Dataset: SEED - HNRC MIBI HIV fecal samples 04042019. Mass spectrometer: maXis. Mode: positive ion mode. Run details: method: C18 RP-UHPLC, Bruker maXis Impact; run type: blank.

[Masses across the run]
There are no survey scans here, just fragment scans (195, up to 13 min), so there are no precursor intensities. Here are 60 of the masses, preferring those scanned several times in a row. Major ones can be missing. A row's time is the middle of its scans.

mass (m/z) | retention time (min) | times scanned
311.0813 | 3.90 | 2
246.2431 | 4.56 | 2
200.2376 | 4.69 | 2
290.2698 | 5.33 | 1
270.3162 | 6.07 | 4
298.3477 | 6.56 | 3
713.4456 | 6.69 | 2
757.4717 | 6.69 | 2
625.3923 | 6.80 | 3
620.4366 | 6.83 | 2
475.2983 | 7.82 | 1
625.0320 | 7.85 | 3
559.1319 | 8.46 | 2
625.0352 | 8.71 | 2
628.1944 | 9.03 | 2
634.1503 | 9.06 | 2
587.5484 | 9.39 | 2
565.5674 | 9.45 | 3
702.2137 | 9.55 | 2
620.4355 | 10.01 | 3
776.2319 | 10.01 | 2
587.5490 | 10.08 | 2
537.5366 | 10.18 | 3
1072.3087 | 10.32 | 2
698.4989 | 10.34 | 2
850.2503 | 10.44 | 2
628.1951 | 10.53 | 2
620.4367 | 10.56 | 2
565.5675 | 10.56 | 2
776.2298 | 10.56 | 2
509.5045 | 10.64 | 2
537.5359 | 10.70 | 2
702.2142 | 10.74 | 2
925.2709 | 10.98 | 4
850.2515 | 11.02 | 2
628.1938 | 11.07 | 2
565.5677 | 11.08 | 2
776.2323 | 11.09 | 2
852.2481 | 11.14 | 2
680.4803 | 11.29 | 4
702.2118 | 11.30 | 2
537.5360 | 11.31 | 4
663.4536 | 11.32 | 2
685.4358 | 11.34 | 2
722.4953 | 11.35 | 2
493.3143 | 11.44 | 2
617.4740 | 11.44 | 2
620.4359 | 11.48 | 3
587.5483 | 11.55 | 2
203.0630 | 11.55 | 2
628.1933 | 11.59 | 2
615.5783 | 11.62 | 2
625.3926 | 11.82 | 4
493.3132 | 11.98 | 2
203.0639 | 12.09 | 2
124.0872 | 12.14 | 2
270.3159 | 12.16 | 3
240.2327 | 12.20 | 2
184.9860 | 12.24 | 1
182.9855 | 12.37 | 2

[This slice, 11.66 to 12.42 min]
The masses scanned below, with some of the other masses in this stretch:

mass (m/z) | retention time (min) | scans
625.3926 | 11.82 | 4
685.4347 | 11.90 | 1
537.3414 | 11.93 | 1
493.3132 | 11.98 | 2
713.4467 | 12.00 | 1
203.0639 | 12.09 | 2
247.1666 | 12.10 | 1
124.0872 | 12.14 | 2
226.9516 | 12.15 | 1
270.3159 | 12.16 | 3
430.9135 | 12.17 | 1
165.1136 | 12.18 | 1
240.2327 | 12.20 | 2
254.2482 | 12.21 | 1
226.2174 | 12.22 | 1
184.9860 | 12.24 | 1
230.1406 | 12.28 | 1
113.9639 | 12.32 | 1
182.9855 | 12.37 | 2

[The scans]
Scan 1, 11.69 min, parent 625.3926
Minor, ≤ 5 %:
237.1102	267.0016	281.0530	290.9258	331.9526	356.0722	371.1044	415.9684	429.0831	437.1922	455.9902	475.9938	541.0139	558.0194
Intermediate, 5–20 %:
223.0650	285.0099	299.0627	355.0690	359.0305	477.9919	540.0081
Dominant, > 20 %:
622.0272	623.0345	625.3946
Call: Ion formula C32H58NaO10+; adduct and structure open. This ion alone may not settle the call. Much of the strong signal is not assigned to this ion.

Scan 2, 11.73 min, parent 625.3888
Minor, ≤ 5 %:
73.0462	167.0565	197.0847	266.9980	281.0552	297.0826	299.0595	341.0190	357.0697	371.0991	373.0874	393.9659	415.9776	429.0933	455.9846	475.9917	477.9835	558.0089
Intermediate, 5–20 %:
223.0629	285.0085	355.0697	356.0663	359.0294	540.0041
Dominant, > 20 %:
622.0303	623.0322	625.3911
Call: Best ion formula, uncertain: C32H58NaO10+. This ion alone may not settle the call. Much of the strong signal is not assigned to this ion.

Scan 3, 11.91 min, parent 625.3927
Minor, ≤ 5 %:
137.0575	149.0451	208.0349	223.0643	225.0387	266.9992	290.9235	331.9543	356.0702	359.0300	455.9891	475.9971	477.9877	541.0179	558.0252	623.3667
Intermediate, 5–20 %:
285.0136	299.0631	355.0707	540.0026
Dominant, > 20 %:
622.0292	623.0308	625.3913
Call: Best ion formula, uncertain: C32H58NaO10+. This ion alone may not settle the call. Much of the strong signal is not assigned to this ion.

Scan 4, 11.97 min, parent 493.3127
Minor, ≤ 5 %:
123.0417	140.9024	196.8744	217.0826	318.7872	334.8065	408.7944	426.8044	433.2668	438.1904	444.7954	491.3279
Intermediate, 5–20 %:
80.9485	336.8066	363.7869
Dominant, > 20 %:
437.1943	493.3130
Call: Ion formula C26H46NaO7+; adduct and structure open. This ion alone may not settle the call.

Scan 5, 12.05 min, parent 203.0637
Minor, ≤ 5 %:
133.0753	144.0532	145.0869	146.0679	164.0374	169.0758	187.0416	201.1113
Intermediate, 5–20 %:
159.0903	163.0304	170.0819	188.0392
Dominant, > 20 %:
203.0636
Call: Ion formula C11H11N2S+; adduct and structure open. A better scan would help confirm this.

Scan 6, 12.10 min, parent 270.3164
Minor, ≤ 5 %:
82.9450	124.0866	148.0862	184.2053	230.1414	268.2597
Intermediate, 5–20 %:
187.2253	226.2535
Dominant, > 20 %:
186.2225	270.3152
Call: Ion formula C18H40N+; adduct and structure open. Class: Organonitrogen compounds.
Assigned peaks:
m/z 184.2053 C12H26N+
m/z 186.2225 C12H28N+
m/z 226.2535 C15H32N+
m/z 270.3152 C18H40N+ (precursor)

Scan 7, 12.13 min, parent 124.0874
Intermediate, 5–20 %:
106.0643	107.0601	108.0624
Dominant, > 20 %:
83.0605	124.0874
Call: Ion formula C6H10N3+; adduct and structure open.
Assigned peaks:
m/z 83.0605 C4H7N2+
m/z 107.0601 C6H7N2+
m/z 124.0874 C6H10N3+ (precursor)

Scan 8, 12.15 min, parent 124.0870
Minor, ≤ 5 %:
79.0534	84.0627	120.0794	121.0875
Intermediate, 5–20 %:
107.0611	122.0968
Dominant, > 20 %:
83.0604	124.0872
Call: Ion formula C6H10N3+; adduct and structure open. Class: Diazines.
Assigned peaks:
m/z 83.0604 C4H7N2+
m/z 107.0611 C6H7N2+
m/z 124.0872 C6H10N3+ (precursor)

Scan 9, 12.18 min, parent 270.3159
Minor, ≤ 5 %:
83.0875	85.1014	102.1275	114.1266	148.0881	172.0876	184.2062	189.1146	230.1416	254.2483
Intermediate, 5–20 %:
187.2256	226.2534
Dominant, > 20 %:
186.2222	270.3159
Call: Ion formula C18H40N+; adduct and structure open. Class: Organonitrogen compounds.
Assigned peaks:
m/z 102.1275 C6H16N+
m/z 184.2062 C12H26N+
m/z 186.2222 C12H28N+
m/z 226.2534 C15H32N+
m/z 270.3159 C18H40N+ (precursor)

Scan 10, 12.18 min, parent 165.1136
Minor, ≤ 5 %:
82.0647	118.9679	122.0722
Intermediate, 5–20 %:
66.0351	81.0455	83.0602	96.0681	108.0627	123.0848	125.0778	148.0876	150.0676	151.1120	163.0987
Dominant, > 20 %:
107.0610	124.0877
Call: Ion formula C8H13N4+; adduct and structure open.
Assigned peaks:
m/z 66.0351 C4H4N+
m/z 81.0455 C4H5N2+
m/z 82.0647 C5H8N+
m/z 83.0602 C4H7N2+
m/z 107.0610 C6H7N2+
m/z 122.0722 C6H8N3+
m/z 124.0877 C6H10N3+
m/z 148.0876 C8H10N3+

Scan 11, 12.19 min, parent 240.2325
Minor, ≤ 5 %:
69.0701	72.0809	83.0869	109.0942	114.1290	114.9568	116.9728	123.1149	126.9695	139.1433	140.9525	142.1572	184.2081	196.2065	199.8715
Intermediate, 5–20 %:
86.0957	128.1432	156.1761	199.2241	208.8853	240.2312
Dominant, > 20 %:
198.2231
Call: C15H30NO+; most likely C15H29NO as [M+H]+. No structure assigned.
Assigned peaks:
m/z 69.0701 C5H9+
m/z 72.0809 C4H10N+
m/z 86.0957 C5H12N+
m/z 128.1432 C8H18N+
m/z 198.2231 C13H28N+
m/z 240.2312 C15H30NO+ (precursor)

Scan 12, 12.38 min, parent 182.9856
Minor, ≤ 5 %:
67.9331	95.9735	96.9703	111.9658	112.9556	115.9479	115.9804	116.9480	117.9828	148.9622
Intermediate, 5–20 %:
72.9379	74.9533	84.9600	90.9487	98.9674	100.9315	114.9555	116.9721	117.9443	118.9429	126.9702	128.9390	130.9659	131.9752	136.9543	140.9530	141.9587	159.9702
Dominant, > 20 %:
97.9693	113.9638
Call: Reads as inorganic or metal-containing ion.

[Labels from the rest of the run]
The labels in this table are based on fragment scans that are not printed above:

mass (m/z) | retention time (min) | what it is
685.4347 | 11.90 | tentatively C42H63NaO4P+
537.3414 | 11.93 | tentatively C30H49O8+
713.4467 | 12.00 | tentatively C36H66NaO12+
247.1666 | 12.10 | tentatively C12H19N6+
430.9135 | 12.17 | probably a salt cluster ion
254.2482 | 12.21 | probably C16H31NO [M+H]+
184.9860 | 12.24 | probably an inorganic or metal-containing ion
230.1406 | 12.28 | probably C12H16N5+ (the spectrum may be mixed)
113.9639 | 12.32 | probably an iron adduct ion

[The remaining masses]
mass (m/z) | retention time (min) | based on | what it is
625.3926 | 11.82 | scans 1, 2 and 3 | probably C32H58NaO10+ (the spectrum may be mixed)
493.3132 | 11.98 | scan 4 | probably C26H46NaO7+
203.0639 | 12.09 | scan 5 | probably C11H11N2S+
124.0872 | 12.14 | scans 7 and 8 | C6H10N3+
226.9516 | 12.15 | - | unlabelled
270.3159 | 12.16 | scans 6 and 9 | C18H40N+
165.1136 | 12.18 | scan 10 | C8H13N4+
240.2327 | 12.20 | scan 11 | probably C15H29NO [M+H]+
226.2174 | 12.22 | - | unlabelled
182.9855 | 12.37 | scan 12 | probably an inorganic or metal-containing ion